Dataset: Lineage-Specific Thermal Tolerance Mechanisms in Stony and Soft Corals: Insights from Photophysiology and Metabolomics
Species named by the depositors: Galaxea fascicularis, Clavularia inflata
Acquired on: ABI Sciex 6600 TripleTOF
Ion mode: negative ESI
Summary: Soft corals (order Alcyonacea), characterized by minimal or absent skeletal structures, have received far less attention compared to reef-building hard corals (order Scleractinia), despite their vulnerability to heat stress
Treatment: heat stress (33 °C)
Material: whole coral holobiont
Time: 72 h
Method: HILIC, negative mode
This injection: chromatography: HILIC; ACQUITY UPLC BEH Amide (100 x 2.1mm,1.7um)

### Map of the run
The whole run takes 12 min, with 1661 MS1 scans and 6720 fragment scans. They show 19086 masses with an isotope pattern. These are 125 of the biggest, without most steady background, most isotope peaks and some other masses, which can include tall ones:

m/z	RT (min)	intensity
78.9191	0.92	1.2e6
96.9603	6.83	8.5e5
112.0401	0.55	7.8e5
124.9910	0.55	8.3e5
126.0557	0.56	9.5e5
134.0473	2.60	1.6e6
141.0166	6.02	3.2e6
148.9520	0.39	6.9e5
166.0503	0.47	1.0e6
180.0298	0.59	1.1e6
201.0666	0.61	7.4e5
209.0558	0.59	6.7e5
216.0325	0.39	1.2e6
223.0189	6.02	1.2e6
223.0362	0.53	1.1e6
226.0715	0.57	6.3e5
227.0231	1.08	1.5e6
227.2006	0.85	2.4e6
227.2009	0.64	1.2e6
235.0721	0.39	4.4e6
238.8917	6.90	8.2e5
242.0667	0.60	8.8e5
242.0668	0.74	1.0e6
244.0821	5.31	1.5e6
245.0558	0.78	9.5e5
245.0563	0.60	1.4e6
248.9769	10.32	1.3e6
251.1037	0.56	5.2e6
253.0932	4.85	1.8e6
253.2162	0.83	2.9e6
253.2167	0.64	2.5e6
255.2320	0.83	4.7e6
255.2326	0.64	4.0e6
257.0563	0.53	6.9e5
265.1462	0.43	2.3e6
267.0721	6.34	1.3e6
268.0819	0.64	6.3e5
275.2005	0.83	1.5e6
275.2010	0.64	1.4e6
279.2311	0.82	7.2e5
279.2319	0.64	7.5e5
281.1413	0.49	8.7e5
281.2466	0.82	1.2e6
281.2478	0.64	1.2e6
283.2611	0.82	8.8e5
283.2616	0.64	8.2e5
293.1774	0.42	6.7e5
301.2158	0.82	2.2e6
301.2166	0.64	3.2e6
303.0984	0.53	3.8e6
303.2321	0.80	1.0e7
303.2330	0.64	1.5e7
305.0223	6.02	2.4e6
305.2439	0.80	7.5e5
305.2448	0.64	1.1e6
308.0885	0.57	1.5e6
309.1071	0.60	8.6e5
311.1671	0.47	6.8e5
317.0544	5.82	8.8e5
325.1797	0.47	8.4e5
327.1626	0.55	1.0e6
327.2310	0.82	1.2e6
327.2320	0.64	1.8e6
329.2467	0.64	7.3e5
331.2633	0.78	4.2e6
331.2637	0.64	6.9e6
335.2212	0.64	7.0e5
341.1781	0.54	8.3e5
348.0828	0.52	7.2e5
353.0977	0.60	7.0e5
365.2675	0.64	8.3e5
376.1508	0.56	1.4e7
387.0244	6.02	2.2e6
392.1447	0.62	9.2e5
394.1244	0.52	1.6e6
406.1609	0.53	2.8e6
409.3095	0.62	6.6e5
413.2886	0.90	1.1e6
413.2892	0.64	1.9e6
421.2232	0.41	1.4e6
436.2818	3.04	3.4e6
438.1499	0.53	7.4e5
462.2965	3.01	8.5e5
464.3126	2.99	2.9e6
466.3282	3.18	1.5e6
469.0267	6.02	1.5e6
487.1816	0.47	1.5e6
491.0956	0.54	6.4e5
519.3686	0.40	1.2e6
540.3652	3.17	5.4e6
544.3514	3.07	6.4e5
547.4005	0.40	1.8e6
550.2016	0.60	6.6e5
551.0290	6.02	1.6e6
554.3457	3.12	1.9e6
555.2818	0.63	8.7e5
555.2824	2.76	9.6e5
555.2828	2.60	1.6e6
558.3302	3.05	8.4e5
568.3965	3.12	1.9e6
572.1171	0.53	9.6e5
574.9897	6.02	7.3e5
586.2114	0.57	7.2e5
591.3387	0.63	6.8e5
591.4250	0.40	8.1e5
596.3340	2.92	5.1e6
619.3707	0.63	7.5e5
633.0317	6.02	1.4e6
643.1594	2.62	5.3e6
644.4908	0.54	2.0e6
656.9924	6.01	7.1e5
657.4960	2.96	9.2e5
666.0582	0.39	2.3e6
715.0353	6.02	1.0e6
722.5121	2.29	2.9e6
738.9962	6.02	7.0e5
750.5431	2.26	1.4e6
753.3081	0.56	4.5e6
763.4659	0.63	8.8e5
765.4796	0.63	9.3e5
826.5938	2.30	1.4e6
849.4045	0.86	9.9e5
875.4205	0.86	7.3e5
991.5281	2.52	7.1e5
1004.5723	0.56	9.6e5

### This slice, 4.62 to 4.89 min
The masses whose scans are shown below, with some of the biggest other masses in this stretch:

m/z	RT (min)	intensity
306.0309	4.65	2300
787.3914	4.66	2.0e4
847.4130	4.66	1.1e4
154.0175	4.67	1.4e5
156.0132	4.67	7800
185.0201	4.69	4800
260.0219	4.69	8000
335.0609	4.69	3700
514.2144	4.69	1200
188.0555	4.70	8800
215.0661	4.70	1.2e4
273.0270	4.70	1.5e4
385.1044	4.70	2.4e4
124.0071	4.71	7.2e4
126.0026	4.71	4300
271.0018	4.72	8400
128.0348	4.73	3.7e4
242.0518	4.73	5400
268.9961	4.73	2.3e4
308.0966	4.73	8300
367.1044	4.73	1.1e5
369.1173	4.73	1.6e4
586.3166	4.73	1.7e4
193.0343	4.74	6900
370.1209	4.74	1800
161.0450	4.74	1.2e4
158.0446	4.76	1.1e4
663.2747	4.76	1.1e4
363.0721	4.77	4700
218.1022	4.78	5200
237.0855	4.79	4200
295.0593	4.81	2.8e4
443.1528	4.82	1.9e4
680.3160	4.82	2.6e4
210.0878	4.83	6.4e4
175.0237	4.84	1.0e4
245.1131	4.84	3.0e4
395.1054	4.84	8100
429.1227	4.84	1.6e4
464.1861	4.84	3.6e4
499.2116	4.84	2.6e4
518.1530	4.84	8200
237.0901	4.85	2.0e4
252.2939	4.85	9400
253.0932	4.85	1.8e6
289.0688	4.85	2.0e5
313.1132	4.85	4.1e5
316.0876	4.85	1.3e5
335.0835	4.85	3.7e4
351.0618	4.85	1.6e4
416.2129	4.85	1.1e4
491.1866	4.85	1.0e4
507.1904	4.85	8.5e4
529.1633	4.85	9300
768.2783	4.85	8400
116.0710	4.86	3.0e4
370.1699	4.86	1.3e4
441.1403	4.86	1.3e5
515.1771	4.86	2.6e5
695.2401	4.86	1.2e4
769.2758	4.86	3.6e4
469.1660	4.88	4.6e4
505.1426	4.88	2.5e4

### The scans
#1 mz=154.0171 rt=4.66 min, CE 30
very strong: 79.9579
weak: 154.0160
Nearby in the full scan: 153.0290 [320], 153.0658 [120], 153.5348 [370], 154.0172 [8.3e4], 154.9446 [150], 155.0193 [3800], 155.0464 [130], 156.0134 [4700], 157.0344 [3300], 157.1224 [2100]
Ion C3H8NO4S-, likely [M-H]- of C3H9NO4S; structure open. (p = 1.00) Class: Organic sulfonic acids and derivatives.

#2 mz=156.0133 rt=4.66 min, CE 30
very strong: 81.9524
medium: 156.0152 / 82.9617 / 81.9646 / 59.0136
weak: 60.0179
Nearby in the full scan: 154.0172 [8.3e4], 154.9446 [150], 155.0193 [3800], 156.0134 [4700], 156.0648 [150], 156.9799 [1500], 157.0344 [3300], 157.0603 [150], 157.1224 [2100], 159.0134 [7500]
Likely inorganic or metal-containing ion. (p = 0.80)

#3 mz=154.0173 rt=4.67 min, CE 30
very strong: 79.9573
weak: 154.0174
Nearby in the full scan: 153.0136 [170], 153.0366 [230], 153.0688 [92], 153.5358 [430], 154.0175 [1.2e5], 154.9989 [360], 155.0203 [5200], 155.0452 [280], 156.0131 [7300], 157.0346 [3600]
Ion C3H8NO4S-, likely [M-H]- of C3H9NO4S; structure open. (p = 1.00)

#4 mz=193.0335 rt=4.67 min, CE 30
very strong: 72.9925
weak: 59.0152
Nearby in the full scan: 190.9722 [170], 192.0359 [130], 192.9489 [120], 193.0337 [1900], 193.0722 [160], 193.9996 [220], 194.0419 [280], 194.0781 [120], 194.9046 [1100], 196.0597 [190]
Tentative composition C6H9O7-. (p = 0.79).
Annotated peaks:
  59.0152: C2H3O2- (loss of C4H6O5)
  72.9925: C2HO3- (loss of C4H8O4)

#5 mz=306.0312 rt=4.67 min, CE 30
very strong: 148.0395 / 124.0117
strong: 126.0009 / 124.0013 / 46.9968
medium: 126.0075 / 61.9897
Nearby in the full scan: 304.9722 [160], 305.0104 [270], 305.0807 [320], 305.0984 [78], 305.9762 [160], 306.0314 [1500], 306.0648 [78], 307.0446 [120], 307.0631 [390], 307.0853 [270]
Tentative composition C10H12NO8S-. Another ion of the same compound would help confirm this. (p = 0.65).
Annotated peaks:
  46.9968: CH3S-
  126.0009: C5H4NOS- (loss of C5H8O7)
  148.0395: C8H6NO2- (loss of C2H6O6S)

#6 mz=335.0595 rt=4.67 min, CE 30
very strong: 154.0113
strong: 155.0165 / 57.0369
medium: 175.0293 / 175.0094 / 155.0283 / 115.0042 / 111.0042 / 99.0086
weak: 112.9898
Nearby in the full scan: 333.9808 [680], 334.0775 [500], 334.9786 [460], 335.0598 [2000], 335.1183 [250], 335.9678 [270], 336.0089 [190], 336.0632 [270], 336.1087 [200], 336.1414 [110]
Tentative composition C12H15O11-. A better scan would help confirm this. (p = 0.79).
Annotated peaks:
  99.0086: C4H3O3-
  112.9898: C4HO4-
  115.0042: C4H3O4-

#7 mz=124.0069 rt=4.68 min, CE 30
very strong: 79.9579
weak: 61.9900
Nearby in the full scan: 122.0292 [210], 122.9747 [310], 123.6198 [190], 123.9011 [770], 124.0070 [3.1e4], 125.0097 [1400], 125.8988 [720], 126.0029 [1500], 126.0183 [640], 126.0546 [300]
Best structure, with high confidence: Taurine, NCCS(=O)(=O)O (C2H7NO3S, [M-H]-). (p = 0.93).
Structure candidates for C2H7NO3S [M-H]-, most likely first:
  Taurine, NCCS(=O)(=O)O 93%
  dimethylsulfamic acid, CN(C)S(=O)(=O)O 4%
  none of these 3%

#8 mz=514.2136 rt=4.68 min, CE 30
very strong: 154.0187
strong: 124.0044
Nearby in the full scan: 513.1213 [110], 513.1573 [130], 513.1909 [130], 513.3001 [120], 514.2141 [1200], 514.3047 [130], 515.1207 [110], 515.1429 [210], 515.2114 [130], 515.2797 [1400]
Tentative composition C19H31F3N5O8-. Another ion of the same compound would help confirm this. (p = 0.60)

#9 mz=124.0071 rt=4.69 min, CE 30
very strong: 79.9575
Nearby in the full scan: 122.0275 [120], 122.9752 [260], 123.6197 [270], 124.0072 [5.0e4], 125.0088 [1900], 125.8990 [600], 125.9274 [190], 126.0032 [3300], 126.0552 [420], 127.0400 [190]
Best structure, with high confidence: Taurine, NCCS(=O)(=O)O (C2H7NO3S, [M-H]-). (p = 0.93).
Structure candidates for C2H7NO3S [M-H]-, most likely first:
  Taurine, NCCS(=O)(=O)O 93%
  dimethylsulfamic acid, CN(C)S(=O)(=O)O 4%
  none of these 3%

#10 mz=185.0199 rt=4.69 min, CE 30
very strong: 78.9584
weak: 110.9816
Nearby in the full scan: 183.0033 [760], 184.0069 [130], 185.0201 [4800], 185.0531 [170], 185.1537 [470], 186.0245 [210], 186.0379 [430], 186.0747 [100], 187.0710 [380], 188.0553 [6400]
Tentative composition C7H7N2O2S-. The selected precursor is its M+2 isotope peak.

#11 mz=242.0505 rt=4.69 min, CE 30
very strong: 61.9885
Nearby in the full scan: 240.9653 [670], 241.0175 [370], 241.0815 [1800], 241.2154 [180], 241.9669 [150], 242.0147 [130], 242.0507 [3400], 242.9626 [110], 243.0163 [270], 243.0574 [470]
Ion formula C6H12NO9-; adduct and structure open. A better scan would help confirm this. (p = 0.96)

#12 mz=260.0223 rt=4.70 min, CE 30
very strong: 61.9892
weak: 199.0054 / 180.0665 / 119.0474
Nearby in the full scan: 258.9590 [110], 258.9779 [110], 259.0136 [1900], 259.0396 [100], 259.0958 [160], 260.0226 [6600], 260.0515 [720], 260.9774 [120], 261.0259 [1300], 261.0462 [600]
Tentative composition C9H10NO6S-. (p = 0.57).
Annotated peaks:
  180.0665: C9H10NO3- (loss of SO3)

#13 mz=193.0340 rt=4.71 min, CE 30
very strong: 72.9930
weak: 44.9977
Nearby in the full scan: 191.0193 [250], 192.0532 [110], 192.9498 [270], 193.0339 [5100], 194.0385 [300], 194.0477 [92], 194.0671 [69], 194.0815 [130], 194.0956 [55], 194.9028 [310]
Tentative composition C6H9O7-. (p = 0.79).
Annotated peaks:
  44.9977: CHO2- (loss of C5H8O5)
  72.9930: C2HO3- (loss of C4H8O4)

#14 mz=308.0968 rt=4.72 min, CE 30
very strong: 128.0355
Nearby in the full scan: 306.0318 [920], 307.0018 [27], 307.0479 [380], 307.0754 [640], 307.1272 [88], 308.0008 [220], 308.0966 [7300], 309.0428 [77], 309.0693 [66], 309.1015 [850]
Tentatively NC(CCC(=O)OC1OC(CO)C(O)C(O)C1O)C(=O)O or a related isomer (C11H19NO9, [M-H]-). A better scan would help confirm this. (p = 0.50).
Annotated peaks:
  128.0355: C5H6NO3- (loss of C6H12O6)
Structure candidates for C11H19NO9 [M-H]-, most likely first:
  NC(CCC(=O)OC1OC(CO)C(O)C(O)C1O)C(=O)O 30%
  none of these 70%

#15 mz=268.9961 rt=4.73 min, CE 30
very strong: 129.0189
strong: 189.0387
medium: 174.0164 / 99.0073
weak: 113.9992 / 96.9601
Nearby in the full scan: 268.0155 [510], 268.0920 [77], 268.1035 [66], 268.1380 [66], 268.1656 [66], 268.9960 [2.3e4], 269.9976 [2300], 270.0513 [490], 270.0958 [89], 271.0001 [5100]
Ion C7H9O9S-, likely [M-H]- of C7H10O9S; structure open. (p = 0.74).
Annotated peaks:
  99.0073: C4H3O3- (loss of C3H6O6S)
  129.0189: C5H5O4- (loss of C2H4O5S)
  189.0387: C7H9O6- (loss of SO3)
Structure candidates for C7H10O9S [M-H]-, most likely first:
  COC1=C(OS(=O)(=O)O)C(=O)OC1C(O)CO (in silico) 13%
  COC1=C(OS(=O)(=O)O)C(C(O)CO)OC1=O (in silico) 8%
  none of these 79%

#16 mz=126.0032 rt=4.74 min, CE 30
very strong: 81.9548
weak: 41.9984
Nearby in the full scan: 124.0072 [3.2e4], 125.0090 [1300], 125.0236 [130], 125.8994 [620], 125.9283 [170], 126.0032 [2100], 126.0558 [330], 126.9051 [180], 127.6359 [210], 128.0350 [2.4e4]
Likely inorganic or metal-containing ion. (p = 0.80)

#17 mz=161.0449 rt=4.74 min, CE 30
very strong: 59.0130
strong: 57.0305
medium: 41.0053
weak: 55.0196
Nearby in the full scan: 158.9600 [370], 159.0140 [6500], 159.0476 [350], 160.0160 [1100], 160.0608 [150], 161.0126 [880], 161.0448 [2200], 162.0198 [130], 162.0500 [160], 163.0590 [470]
Ion C6H9O5-, likely [M-H]- of C6H10O5; structure open. (p = 0.91).
Annotated peaks:
  55.0196: C3H3O- (loss of C3H6O4)
  59.0130: C2H3O2- (loss of C4H6O3)
Structure candidates for C6H10O5 [M-H]-, most likely first:
  Meglutol, CC(O)(CC(=O)O)CC(=O)O 49%
  2-hydroxyhexanedioic acid, O=C(O)CCCC(O)C(=O)O 8%
  5,5-dihydroxy-2-(hydroxymethyl)oxan-4-one, O=C1CC(CO)OCC1(O)O 5%
  none of these 38%

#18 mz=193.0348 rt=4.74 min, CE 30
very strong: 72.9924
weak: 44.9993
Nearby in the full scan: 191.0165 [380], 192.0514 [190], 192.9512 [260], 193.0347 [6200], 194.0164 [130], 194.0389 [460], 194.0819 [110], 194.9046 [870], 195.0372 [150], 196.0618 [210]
Tentative composition C6H9O7-. (p = 0.79).
Annotated peaks:
  44.9993: CHO2- (loss of C5H8O5)
  72.9924: C2HO3- (loss of C4H8O4)

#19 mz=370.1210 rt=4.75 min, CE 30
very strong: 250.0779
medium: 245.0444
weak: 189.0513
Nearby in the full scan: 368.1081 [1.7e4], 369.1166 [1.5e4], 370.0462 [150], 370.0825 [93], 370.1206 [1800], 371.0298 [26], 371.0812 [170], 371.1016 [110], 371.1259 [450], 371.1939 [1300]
Ion formula C17H21O9-; adduct and structure open. The selected precursor is its M+1 isotope peak.

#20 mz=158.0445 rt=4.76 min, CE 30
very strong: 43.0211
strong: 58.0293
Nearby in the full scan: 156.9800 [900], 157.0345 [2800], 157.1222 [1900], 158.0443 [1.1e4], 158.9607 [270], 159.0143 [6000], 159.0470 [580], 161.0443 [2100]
Ion C6H8NO4-, likely [M-H]- of C6H9NO4; structure open. Much of the strong signal is not assigned to this ion.

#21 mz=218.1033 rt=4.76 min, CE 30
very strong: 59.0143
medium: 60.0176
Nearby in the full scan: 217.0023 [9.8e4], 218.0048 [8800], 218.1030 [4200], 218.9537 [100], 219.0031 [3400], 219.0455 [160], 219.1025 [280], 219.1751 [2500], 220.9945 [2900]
Ion C9H16NO5-, likely [M-H]- of C9H17NO5; structure open. (p = 0.72) The spectrum may be mixed.
Annotated peaks:
  59.0143: C2H3O2- (loss of C7H13NO3)

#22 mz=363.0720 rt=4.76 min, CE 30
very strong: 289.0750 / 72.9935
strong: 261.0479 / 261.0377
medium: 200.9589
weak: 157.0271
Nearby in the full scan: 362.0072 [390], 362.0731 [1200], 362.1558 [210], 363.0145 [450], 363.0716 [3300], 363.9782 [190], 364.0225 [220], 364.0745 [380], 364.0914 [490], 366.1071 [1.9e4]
Tentative composition C17H15O9-. A better scan would help confirm this. (p = 0.86).
Annotated peaks:
  72.9935: C2HO3-
  261.0377: C13H9O6- (loss of C4H6O3)
  289.0750: C15H13O6- (loss of C2H2O3)

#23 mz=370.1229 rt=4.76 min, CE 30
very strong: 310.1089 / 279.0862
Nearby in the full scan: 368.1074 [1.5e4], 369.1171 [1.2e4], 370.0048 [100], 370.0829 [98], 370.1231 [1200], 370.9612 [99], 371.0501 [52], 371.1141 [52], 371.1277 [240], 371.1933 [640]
Ion C17H21O9-, likely [M-H]- of C17H22O9; structure open. The selected precursor is its M+1 isotope peak. (p = 0.75)

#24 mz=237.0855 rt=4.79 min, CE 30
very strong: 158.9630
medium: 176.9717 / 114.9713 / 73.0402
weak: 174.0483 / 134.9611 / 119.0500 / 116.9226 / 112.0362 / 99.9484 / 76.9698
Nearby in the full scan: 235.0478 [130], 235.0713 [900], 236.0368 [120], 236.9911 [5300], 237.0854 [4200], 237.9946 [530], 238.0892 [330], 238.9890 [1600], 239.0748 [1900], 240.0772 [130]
Tentative composition C11H13N2O4-. Much of the strong signal is not assigned to this ion. The spectrum may be mixed.

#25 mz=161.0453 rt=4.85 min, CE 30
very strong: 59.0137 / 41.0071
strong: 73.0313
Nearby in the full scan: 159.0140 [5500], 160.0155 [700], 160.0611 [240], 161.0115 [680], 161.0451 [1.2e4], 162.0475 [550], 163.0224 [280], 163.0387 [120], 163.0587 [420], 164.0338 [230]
Ion C6H9O5-, likely [M-H]- of C6H10O5; structure open. (p = 0.71).
Annotated peaks:
  59.0137: C2H3O2- (loss of C4H6O3)
  73.0313: C3H5O2- (loss of C3H4O3)
Structure candidates for C6H10O5 [M-H]-, most likely first:
  1-Deoxy-erythro-hexo-2,3-diulose, CC(=O)C1(O)OCC(O)C1O 27%
  2-(hydroxymethyl)-3,4-dihydro-2H-pyran-3,4,6-triol, OCC1OC(O)=CC(O)C1O 8%
  2-deoxy-glucono-1,5-lactone, O=C1CC(O)C(O)C(CO)O1 8%
  none of these 57%

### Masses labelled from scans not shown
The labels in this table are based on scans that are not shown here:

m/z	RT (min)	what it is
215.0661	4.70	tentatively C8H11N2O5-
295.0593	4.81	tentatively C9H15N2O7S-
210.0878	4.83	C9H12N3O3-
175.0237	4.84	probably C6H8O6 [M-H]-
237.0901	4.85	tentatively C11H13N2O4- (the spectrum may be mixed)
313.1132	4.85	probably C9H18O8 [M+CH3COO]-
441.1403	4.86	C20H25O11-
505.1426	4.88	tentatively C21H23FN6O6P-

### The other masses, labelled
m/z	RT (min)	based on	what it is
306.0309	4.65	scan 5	tentatively C10H12NO8S-
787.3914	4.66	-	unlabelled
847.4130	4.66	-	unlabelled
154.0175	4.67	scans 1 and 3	probably C3H9NO4S [M-H]-
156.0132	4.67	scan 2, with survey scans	probably an isotope peak of 154.0175
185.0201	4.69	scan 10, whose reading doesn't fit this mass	unlabelled
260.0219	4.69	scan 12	tentatively C9H10NO6S-
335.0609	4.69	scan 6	tentatively C12H15O11-
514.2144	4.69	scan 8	tentatively C19H31F3N5O8-
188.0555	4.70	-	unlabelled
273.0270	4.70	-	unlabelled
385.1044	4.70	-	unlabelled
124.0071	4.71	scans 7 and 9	Taurine, C2H7NO3S [M-H]-
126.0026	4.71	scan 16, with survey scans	probably an isotope peak of 124.0071
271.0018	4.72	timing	probably [2M+Na-2H]- of the molecule that gives 124.0071 (Taurine)
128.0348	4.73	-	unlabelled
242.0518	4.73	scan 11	probably C6H12NO9-
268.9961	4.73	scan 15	probably C7H10O9S [M-H]-
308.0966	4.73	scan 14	tentatively NC(CCC(=O)OC1OC(CO)C(O)C(O)C1O)C(=O)O or an isomer, C11H19NO9 [M-H]-
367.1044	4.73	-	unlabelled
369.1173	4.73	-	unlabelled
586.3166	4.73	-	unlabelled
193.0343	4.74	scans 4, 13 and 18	tentatively C6H9O7-
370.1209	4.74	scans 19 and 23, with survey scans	probably an isotope peak of 369.1173
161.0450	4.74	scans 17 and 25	probably C6H10O5 [M-H]-
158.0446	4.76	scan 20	probably C6H9NO4 [M-H]- (the spectrum may be mixed)
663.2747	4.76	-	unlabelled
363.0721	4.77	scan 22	tentatively C17H15O9-
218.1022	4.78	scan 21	probably C9H17NO5 [M-H]- (the spectrum may be mixed)
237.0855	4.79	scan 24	tentatively C11H13N2O4- (the spectrum may be mixed)
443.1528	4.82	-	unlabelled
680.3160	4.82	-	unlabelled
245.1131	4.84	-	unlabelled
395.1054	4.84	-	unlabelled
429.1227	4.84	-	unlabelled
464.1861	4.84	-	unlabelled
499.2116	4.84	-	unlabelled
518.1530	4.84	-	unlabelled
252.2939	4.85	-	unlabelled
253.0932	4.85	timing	probably [M-H]- of the molecule that gives 313.1132 (C9H18O8)
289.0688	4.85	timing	probably [M+Cl]- of the molecule that gives 313.1132 (C9H18O8)
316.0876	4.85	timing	probably [M+NO3]- of the molecule that gives 313.1132 (C9H18O8)
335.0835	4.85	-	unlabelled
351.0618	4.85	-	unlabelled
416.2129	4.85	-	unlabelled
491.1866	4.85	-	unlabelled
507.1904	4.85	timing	probably [2M-H]- of the molecule that gives 313.1132 (C9H18O8)
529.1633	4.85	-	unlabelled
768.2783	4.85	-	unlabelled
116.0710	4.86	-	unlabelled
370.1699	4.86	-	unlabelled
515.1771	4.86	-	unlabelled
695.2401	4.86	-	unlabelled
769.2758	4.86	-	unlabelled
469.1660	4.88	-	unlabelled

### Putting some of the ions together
- At 4.71 min, 2 masses probably come from one molecule, Taurine (C2H7NO3S): 124.0071 [M-H]- and 271.0018 [2M+Na-2H]-.
- At 4.85 min, 5 masses probably come from one molecule, C9H18O8: 313.1132 [M+CH3COO]-, 253.0932 [M-H]-, 289.0688 [M+Cl]-, 316.0876 [M+NO3]- and 507.1904 [2M-H]-.